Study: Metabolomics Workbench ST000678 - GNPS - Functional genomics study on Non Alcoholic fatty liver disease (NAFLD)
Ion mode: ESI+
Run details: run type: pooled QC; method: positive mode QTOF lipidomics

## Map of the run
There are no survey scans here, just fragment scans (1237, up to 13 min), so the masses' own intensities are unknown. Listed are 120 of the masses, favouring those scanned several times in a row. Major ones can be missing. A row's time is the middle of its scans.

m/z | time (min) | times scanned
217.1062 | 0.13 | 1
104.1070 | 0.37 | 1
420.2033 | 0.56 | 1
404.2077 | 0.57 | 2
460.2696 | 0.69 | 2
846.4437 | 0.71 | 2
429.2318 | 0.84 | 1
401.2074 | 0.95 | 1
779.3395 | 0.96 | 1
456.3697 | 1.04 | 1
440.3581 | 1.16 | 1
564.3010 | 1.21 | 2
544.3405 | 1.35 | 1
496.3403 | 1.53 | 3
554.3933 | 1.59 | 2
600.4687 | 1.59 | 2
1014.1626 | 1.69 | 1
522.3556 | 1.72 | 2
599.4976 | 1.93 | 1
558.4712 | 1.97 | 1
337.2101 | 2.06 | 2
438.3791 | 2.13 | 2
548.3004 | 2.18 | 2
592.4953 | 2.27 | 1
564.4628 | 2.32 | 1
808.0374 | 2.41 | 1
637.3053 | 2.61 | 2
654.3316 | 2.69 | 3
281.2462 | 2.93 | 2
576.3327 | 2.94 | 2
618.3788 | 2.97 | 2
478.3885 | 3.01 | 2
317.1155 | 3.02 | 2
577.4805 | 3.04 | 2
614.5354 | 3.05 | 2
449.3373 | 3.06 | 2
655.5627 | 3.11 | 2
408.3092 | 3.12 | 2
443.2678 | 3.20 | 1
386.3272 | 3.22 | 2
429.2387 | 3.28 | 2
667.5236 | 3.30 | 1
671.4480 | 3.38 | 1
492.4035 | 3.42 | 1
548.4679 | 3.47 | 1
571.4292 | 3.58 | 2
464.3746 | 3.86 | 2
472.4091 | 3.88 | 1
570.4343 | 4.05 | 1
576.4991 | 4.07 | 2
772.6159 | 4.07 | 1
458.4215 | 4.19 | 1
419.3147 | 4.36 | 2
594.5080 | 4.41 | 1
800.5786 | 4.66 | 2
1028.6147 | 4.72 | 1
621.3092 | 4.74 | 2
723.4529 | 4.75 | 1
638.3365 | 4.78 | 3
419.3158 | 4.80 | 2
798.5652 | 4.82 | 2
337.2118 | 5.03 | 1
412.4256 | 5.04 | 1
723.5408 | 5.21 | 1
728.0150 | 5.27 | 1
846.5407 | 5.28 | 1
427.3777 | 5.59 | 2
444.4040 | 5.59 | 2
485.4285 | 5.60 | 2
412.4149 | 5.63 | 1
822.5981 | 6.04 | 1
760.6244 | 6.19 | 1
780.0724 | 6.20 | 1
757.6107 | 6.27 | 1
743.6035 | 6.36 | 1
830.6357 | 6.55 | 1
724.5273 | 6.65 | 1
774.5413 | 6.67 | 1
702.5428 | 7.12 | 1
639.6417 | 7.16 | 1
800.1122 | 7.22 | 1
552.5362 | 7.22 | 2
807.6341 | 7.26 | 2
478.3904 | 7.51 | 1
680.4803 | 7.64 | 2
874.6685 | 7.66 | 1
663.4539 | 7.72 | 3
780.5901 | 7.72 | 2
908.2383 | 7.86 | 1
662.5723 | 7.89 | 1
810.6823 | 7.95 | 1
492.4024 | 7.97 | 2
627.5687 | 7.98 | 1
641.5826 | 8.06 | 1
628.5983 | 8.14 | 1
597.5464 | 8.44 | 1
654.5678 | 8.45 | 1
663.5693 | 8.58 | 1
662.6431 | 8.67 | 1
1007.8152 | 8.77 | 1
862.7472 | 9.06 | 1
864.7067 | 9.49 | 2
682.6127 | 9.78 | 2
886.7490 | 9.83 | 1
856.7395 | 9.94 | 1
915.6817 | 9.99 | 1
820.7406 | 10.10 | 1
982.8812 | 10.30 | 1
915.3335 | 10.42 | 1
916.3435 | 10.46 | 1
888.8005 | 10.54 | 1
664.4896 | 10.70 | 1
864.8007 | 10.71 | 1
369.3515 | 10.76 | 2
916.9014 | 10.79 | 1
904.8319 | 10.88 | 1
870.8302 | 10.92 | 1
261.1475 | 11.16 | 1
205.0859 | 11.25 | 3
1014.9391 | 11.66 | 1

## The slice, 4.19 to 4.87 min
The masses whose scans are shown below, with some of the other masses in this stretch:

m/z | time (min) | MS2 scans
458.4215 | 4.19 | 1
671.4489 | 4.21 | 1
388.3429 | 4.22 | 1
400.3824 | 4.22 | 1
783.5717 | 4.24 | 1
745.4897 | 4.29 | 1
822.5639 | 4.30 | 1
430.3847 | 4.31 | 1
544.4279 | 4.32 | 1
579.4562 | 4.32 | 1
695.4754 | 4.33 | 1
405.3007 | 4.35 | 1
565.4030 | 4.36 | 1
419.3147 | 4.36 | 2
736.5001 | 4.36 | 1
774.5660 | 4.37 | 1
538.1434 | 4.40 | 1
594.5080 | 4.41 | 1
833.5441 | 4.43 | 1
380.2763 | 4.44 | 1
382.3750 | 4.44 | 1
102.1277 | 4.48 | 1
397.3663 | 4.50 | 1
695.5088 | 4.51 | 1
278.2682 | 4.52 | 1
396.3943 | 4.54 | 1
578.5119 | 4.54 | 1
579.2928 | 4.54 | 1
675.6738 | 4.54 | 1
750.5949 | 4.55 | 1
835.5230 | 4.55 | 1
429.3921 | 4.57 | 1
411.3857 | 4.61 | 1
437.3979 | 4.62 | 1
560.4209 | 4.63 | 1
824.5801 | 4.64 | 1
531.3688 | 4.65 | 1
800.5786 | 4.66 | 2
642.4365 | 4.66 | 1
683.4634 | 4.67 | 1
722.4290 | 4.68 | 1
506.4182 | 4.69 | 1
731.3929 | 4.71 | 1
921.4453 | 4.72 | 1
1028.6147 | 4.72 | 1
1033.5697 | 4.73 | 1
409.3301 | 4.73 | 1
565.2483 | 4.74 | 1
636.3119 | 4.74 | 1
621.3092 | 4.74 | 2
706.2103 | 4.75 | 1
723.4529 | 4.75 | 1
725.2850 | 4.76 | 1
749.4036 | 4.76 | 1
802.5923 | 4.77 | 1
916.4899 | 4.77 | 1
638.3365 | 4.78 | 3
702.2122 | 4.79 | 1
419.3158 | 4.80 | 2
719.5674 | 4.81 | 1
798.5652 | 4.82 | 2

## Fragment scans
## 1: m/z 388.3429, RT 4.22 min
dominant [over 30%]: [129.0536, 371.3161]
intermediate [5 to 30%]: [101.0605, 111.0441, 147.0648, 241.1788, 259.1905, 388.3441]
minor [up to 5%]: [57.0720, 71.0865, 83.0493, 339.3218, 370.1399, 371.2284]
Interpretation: [M+NH4]+ of C22H42O4, probably Di(2-ethylhexyl) adipate, CCCCC(CC)COC(=O)CCCCC(=O)OCC(CC)CCCC. Class: Fatty Acyls.
Chance of each structure for C22H42O4 [M+NH4]+:
  Di(2-ethylhexyl) adipate, CCCCC(CC)COC(=O)CCCCC(=O)OCC(CC)CCCC (0.85)
  Dioctyl adipate, CCCCCCCCOC(=O)CCCCC(=O)OCCCCCCCC (0.07)
  something else (0.08)
Fragment ions:
  m/z 101.0605 C5H9O2+
  m/z 111.0441 C6H7O2+
  m/z 147.0648 C6H11O4+
  m/z 259.1905 C14H27O4+ (C8H19N lost)
  m/z 371.3161 C22H43O4+ (NH3 lost)
  m/z 388.3441 C22H46NO4+ precursor

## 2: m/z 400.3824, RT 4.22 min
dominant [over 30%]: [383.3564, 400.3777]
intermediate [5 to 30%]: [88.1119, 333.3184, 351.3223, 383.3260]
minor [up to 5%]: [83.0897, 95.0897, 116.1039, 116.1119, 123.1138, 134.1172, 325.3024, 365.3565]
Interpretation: Mass differences fit NH3 to 383.3564. Small ions: 134.1172 C6H16NO2+, 88.1119 C5H14N+.

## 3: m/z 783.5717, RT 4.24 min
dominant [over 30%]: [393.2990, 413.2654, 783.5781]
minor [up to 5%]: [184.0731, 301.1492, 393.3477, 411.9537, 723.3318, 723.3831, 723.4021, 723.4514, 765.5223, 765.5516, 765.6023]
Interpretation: Ion C46H80NaO8+, likely [M+Na]+ of C46H80O8; structure open.
Fragment ions:
  m/z 413.2654 C24H38NaO4+
  m/z 783.5781 C46H80NaO8+ precursor

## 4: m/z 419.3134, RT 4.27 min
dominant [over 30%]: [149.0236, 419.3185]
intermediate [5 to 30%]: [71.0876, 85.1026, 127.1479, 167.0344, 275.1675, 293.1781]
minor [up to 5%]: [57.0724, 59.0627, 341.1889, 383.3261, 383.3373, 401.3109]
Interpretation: Ion C26H43O4+, likely [M+H]+ of C26H42O4; structure open. This scan alone may not settle the call.
Chance of each structure for C26H42O4 [M+H]+:
  bis(4,5-dimethylheptyl) benzene-1,2-dicarboxylate, CCC(C)C(C)CCCOC(=O)c1ccccc1C(=O)OCCCC(C)C(C)CC (0.09)
  CCCCC(C)CCCOC(=O)c1ccccc1C(=O)OCCCCCCC(C)C (0.04)
  bis(4,6-dimethylheptan-2-yl) benzene-1,2-dicarboxylate, CC(C)CC(C)CC(C)OC(=O)c1ccccc1C(=O)OC(C)CC(C)CC(C)C (0.03)
  bis(4,5,5-trimethylhexyl) benzene-1,2-dicarboxylate, CC(CCCOC(=O)c1ccccc1C(=O)OCCCC(C)C(C)(C)C)C(C)(C)C (0.03)
  something else (0.81)
Fragment ions:
  m/z 127.1479 C9H19+
  m/z 149.0236 C8H5O3+
  m/z 167.0344 C8H7O4+
  m/z 419.3185 C26H43O4+ precursor

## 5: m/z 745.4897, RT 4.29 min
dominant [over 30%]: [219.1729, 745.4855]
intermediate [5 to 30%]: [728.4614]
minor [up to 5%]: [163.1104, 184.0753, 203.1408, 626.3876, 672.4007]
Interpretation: Tentatively CC(C)(C)c1cc(Cn2c(=O)n(Cc3cc(C(C)(C)C)c(O)c(C(C)(C)C)c3)c(=O)n(Cc3cc(C(C)(C)C)c(O)c(C(C)(C)C)c3)c2=O)ccc1O (C44H61N3O6, [M+NH4]+). Class: Benzene and substituted derivatives.
Chance of each structure for C44H61N3O6 [M+NH4]+:
  CC(C)(C)c1cc(Cn2c(=O)n(Cc3cc(C(C)(C)C)c(O)c(C(C)(C)C)c3)c(=O)n(Cc3cc(C(C)(C)C)c(O)c(C(C)(C)C)c3)c2=O)ccc1O (0.67)
  something else (0.33)
Fragment ions:
  m/z 219.1729 C13H21N3+•
  m/z 728.4614 C44H62N3O6+ (NH3 lost)
  m/z 745.4855 C44H65N4O6+ precursor

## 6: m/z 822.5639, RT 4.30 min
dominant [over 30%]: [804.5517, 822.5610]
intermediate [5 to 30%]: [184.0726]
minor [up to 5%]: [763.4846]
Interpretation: Probably PC 38:6;O, C46H80NO9P, as [M+H]+.
Fragment ions:
  m/z 184.0726 C5H15NO4P+
  m/z 804.5517 C46H79NO8P+ (H2O lost)
  m/z 822.5610 C46H81NO9P+ precursor

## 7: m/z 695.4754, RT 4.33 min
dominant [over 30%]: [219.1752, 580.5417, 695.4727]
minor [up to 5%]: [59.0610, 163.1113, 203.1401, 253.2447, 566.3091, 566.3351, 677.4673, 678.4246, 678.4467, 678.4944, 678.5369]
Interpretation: Best ion formula, uncertain: C40H63N4O6+.
Fragment ions:
  m/z 163.1113 C11H15O+
  m/z 219.1752 C15H23O+
  m/z 677.4673 C40H61N4O5+ (H2O lost)
  m/z 695.4727 C40H63N4O6+ precursor

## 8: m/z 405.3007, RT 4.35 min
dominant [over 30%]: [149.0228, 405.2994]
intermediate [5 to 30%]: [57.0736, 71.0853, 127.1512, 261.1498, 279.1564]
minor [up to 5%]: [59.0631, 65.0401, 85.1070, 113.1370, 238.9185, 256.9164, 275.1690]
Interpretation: Ion C25H41O4+, likely [M+H]+ of C25H40O4; structure open. This scan alone may not settle the call.
Chance of each structure for C25H40O4 [M+H]+:
  CC(C)CCCCCCOC(=O)c1ccccc1C(=O)OCCCCCC(C)C (0.14)
  2-O-(6-methylheptyl) 1-O-nonyl benzene-1,2-dicarboxylate, CCCCCCCCCOC(=O)c1ccccc1C(=O)OCCCCCC(C)C (0.09)
  2-(15-methylhexadecoxycarbonyl)benzoic acid, CC(C)CCCCCCCCCCCCCCOC(=O)c1ccccc1C(=O)O (0.06)
  2-(14-methylhexadecoxycarbonyl)benzoic acid, CCC(C)CCCCCCCCCCCCCOC(=O)c1ccccc1C(=O)O (0.04)
  2-O-nonyl 1-O-octyl benzene-1,2-dicarboxylate, CCCCCCCCCOC(=O)c1ccccc1C(=O)OCCCCCCCC (0.04)
  something else (0.63)
Fragment ions:
  m/z 71.0853 C5H11+
  m/z 149.0228 C8H5O3+
  m/z 261.1498 C16H21O3+ (C9H20O lost)
  m/z 405.2994 C25H41O4+ precursor

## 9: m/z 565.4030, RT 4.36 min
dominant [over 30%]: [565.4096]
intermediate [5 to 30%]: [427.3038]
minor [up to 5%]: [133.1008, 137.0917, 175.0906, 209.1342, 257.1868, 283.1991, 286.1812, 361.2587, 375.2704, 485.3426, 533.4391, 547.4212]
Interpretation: Small ions: 133.1008 C10H13+.

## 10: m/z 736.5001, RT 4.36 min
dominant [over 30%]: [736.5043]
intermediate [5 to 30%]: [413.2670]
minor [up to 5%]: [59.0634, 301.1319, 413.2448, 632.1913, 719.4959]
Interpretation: Candidate ion formulas, none certain: C41H70NO10+, score 0.14.

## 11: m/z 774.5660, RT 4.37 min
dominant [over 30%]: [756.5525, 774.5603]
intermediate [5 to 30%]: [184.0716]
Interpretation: Probably PC 34:2;O, C42H80NO9P, as [M+H]+.
Fragment ions:
  m/z 756.5525 C42H79NO8P+ (H2O lost)
  m/z 774.5603 C42H81NO9P+ precursor

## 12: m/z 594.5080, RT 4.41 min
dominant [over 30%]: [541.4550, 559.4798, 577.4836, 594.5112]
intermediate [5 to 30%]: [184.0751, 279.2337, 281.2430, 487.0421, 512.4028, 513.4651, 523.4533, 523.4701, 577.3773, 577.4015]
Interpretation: Best ion formula, uncertain: C36H68NO5+.

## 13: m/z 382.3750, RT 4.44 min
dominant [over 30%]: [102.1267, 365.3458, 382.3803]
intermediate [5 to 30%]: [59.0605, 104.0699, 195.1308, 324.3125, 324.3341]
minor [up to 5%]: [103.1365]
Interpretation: Small ions: 104.0699 C4H10NO2+, 59.0605 C2H7N2+.

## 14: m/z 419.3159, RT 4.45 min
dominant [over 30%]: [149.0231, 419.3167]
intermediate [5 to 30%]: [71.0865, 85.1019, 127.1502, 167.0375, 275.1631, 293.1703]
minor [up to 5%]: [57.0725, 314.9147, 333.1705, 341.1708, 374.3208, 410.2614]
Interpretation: Ion C26H43O4+, likely [M+H]+ of C26H42O4; structure open. This scan alone may not settle the call.
Chance of each structure for C26H42O4 [M+H]+:
  bis(4,5-dimethylheptyl) benzene-1,2-dicarboxylate, CCC(C)C(C)CCCOC(=O)c1ccccc1C(=O)OCCCC(C)C(C)CC (0.09)
  CCCCC(C)CCCOC(=O)c1ccccc1C(=O)OCCCCCCC(C)C (0.04)
  bis(4,6-dimethylheptan-2-yl) benzene-1,2-dicarboxylate, CC(C)CC(C)CC(C)OC(=O)c1ccccc1C(=O)OC(C)CC(C)CC(C)C (0.03)
  bis(4,5,5-trimethylhexyl) benzene-1,2-dicarboxylate, CC(CCCOC(=O)c1ccccc1C(=O)OCCCC(C)C(C)(C)C)C(C)(C)C (0.03)
  something else (0.81)
Fragment ions:
  m/z 71.0865 C5H11+
  m/z 85.1019 C6H13+
  m/z 149.0231 C8H5O3+
  m/z 275.1631 C17H23O3+ (C9H20O lost)
  m/z 419.3167 C26H43O4+ precursor

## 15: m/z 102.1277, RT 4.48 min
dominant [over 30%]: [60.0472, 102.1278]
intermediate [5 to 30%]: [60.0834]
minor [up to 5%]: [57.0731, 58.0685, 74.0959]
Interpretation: Best ion formula, uncertain: C6H16N+.

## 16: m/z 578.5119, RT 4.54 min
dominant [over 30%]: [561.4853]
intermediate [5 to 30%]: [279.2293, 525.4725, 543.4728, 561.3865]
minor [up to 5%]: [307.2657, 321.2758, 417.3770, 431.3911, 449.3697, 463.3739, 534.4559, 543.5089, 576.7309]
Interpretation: Candidate ion formulas, none certain: C34H69NNaO4+, score 0.10. Mass differences fit NH3 to 561.4853, H2O + NH3 to 543.4728.

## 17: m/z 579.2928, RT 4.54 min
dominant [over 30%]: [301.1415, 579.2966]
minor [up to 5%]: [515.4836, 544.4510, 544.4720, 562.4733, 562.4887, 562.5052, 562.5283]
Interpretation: Best ion formula, uncertain: C32H44NaO8+.
Fragment ions:
  m/z 301.1415 C16H22NaO4+
  m/z 579.2966 C32H44NaO8+ precursor

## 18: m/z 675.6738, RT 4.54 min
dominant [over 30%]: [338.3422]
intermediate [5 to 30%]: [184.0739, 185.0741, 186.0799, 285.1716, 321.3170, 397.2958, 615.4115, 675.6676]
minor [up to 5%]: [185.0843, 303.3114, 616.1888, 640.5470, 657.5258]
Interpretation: Tentatively the lipid FA 22:1 amide (C22H43NO, [2M+H]+). Another ion of the same compound would help confirm this.
Fragment ions:
  m/z 321.3170 C22H41O+
  m/z 338.3422 C22H44NO+

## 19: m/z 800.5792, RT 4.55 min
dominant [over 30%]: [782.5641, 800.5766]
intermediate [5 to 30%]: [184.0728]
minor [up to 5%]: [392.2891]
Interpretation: Best ion formula, uncertain: C44H83NO9P+. This scan alone may not settle the call.

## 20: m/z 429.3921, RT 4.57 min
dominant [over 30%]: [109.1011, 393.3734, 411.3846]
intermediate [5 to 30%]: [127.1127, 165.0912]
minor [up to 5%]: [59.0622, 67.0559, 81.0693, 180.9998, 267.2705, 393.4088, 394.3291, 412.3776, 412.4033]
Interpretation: Ion C26H53O4+, likely [M+H]+ of C26H52O4; structure open. Class: Fatty Acyls.
Fragment ions:
  m/z 109.1011 C8H13+
  m/z 127.1127 C8H15O+
  m/z 393.3734 C26H49O2+ (2 H2O lost)
  m/z 411.3846 C26H51O3+ (H2O lost)

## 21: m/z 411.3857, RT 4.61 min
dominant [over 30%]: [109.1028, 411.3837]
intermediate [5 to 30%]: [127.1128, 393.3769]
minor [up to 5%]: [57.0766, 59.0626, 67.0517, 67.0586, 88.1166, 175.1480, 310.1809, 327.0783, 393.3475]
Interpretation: Composition C26H51O3+; not identified further. This scan alone may not settle the call.

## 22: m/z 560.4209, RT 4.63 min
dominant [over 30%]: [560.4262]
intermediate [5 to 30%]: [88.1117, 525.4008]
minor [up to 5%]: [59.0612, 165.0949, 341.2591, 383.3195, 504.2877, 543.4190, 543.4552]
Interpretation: Small ions: 88.1117 C5H14N+, 59.0612 C2H7N2+.

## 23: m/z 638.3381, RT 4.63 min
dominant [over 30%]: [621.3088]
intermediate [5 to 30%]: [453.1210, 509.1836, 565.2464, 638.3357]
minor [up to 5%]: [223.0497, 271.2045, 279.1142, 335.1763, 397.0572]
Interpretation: Best ion formula, uncertain: C33H54NO7P2+.
Chance of each structure for C33H50O7P2 [M+NH4]+:
  CC(C)(C)c1ccc(OP2OCC3(CO2)COP(=O)(Oc2ccc(C(C)(C)C)cc2C(C)(C)C)OC3)c(C(C)(C)C)c1 (0.39)
  something else (0.61)
Fragment ions:
  m/z 453.1210 C21H27O7P2+ (C12H27N lost)
  m/z 509.1836 C25H35O7P2+ (C8H19N lost)
  m/z 565.2464 C29H43O7P2+ (C4H11N lost)
  m/z 621.3088 C33H51O7P2+ (NH3 lost)
  m/z 638.3357 C33H54NO7P2+ precursor

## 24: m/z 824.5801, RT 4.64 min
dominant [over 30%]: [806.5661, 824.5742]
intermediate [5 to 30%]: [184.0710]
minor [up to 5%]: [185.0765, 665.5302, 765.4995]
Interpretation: Best ion formula, uncertain: C46H83NO9P+.
Fragment ions:
  m/z 806.5661 C46H81NO8P+ (H2O lost)
  m/z 824.5742 C46H83NO9P+ precursor

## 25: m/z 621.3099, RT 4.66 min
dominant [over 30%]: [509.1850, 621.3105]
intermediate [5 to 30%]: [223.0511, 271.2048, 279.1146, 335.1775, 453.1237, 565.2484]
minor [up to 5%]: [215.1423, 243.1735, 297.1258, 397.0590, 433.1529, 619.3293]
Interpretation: Ion C33H51O7P2+, likely [M+H]+ of C33H50O7P2; structure open. Class: Benzene and substituted derivatives.
Fragment ions:
  m/z 215.1423 C15H19O+
  m/z 223.0511 C11H12O3P+
  m/z 271.2048 C19H27O+
  m/z 279.1146 C15H20O3P+
  m/z 397.0590 C17H19O7P2+
  m/z 433.1529 C19H31O7P2+ (C14H20 lost)
  m/z 453.1237 C21H27O7P2+ (C12H24 lost)
  m/z 509.1850 C25H35O7P2+ (C8H16 lost)
  m/z 565.2484 C29H43O7P2+ (C4H8 lost)
  m/z 621.3105 C33H51O7P2+ precursor

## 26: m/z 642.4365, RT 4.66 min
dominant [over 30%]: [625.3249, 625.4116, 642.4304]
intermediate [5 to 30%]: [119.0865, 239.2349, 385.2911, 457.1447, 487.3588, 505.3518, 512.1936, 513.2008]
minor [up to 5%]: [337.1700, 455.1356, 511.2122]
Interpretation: Mass differences fit NH3 to 625.4116. Small ions: 119.0865 C9H11+.

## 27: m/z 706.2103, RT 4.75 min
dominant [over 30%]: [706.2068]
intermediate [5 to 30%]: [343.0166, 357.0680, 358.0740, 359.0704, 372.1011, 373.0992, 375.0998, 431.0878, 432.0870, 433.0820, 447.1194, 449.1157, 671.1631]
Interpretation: Unknown.

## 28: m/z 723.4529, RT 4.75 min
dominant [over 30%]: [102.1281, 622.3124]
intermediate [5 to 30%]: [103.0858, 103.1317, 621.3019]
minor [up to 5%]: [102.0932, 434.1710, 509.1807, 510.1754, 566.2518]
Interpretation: Small ions: 103.0858 C4H11N2O+, 102.1281 C6H16N+.

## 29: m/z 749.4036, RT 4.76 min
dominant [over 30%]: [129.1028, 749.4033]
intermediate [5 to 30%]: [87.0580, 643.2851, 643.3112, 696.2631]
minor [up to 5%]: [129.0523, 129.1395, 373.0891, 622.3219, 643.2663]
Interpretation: Small ions: 129.1395 C7H17N2+, 129.1028 C6H13N2O+.

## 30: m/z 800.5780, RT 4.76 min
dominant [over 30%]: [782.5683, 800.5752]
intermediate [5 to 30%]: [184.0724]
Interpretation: Probably PC 36:3;O, C44H82NO9P, as [M+H]+. This scan alone may not settle the call.
Fragment ions:
  m/z 184.0724 C5H15NO4P+
  m/z 782.5683 C44H81NO8P+ (H2O lost)
  m/z 800.5752 C44H83NO9P+ precursor

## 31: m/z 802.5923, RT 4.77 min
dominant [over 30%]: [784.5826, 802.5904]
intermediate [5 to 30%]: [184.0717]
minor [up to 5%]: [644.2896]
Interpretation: Probably PC 36:2;O, C44H84NO9P, as [M+H]+. This scan alone may not settle the call.
Fragment ions:
  m/z 784.5826 C44H83NO8P+ (H2O lost)
  m/z 802.5904 C44H85NO9P+ precursor

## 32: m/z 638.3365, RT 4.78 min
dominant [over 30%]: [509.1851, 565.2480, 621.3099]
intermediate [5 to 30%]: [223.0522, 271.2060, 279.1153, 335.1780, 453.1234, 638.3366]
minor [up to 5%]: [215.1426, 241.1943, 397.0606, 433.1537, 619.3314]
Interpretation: Comes out with scan 25, and the two masses fit one molecule, C33H50O7P2, as [M+H]+ there and [M+NH4]+ here. So this ion is probably C33H54NO7P2+.
Chance of each structure for C33H50O7P2 [M+NH4]+:
  CC(C)(C)c1ccc(OP2OCC3(CO2)COP(=O)(Oc2ccc(C(C)(C)C)cc2C(C)(C)C)OC3)c(C(C)(C)C)c1 (0.39)
  something else (0.61)
Fragment ions:
  m/z 223.0522 C11H12O3P+
  m/z 271.2060 C19H27O+
  m/z 453.1234 C21H27O7P2+ (C12H27N lost)
  m/z 509.1851 C25H35O7P2+ (C8H19N lost)
  m/z 565.2480 C29H43O7P2+ (C4H11N lost)
  m/z 621.3099 C33H51O7P2+ (NH3 lost)
  m/z 638.3366 C33H54NO7P2+ precursor

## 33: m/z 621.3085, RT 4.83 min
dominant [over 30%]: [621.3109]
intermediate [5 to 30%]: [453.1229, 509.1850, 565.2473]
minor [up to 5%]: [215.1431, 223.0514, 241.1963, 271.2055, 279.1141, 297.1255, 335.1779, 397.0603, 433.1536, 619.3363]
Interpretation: Ion C33H51O7P2+, likely [M+H]+ of C33H50O7P2; structure open. Class: Benzene and substituted derivatives.
Fragment ions:
  m/z 215.1431 C15H19O+
  m/z 223.0514 C11H12O3P+
  m/z 271.2055 C19H27O+
  m/z 279.1141 C15H20O3P+
  m/z 397.0603 C17H19O7P2+
  m/z 433.1536 C19H31O7P2+ (C14H20 lost)
  m/z 453.1229 C21H27O7P2+ (C12H24 lost)
  m/z 509.1850 C25H35O7P2+ (C8H16 lost)
  m/z 565.2473 C29H43O7P2+ (C4H8 lost)
  m/z 621.3109 C33H51O7P2+ precursor

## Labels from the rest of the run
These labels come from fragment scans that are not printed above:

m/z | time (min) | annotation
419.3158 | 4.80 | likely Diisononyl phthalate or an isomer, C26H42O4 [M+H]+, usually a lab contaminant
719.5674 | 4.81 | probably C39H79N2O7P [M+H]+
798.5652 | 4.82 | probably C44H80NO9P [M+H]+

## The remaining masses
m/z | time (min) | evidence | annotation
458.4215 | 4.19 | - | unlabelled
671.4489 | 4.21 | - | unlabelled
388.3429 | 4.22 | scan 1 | likely Di(2-ethylhexyl) adipate, C22H42O4 [M+NH4]+, usually a lab contaminant
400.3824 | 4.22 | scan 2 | unlabelled
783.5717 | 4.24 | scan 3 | probably C46H80O8 [M+Na]+
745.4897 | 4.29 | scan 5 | tentatively CC(C)(C)c1cc(Cn2c(=O)n(Cc3cc(C(C)(C)C)c(O)c(C(C)(C)C)c3)c(=O)n(Cc3cc(C(C)(C)C)c(O)c(C(C)(C)C)c3)c2=O)ccc1O, C44H61N3O6 [M+NH4]+, usually a lab contaminant
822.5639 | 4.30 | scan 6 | likely PC 38:6;O, C46H80NO9P [M+H]+
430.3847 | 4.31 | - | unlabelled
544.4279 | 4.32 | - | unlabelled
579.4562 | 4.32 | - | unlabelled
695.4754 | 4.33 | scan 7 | tentatively C40H63N4O6+
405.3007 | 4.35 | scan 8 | probably C25H40O4 [M+H]+
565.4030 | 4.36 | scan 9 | unlabelled
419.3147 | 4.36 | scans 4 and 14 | probably C26H42O4 [M+H]+
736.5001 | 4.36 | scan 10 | unlabelled
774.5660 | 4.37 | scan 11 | likely PC 34:2;O, C42H80NO9P [M+H]+
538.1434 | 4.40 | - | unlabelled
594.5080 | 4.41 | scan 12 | tentatively C36H68NO5+
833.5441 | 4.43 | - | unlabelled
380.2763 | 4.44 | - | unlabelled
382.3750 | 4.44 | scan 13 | unlabelled
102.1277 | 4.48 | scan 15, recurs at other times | tentatively C6H16N+ (perhaps background, or a peak's tail)
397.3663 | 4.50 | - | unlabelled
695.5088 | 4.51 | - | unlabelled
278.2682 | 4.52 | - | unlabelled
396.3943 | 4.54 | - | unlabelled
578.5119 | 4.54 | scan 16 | unlabelled
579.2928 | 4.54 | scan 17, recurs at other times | tentatively C32H44NaO8+ (perhaps background, or a peak's tail)
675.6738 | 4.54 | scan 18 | tentatively FA 22:1 amide, C22H43NO [2M+H]+, usually a lab contaminant
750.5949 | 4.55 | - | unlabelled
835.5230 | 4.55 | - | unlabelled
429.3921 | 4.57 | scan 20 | probably C26H52O4 [M+H]+
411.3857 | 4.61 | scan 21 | probably C26H51O3+
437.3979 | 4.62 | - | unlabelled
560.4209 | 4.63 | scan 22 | unlabelled
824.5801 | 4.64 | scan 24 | tentatively C46H83NO9P+
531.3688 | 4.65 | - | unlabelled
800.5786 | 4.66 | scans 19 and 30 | likely PC 36:3;O, C44H82NO9P [M+H]+
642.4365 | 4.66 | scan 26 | unlabelled
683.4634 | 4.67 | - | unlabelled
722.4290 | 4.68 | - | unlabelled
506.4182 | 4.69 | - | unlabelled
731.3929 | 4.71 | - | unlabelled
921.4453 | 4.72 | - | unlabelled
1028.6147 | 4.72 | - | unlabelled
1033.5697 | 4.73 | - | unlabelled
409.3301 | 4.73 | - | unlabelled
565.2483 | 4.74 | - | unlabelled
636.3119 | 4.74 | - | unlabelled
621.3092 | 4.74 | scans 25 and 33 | probably C33H50O7P2 [M+H]+
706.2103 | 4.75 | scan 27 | unlabelled
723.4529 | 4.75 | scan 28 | unlabelled
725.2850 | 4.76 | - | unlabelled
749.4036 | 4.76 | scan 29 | unlabelled
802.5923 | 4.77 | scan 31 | likely PC 36:2;O, C44H84NO9P [M+H]+
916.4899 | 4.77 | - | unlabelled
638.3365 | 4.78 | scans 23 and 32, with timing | probably [M+NH4]+ of the molecule that gives 621.3092 (C33H50O7P2)
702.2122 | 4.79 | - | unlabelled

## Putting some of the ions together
- At 4.74 min, 2 masses probably come from one molecule, C33H50O7P2: 621.3092 [M+H]+ and 638.3365 [M+NH4]+.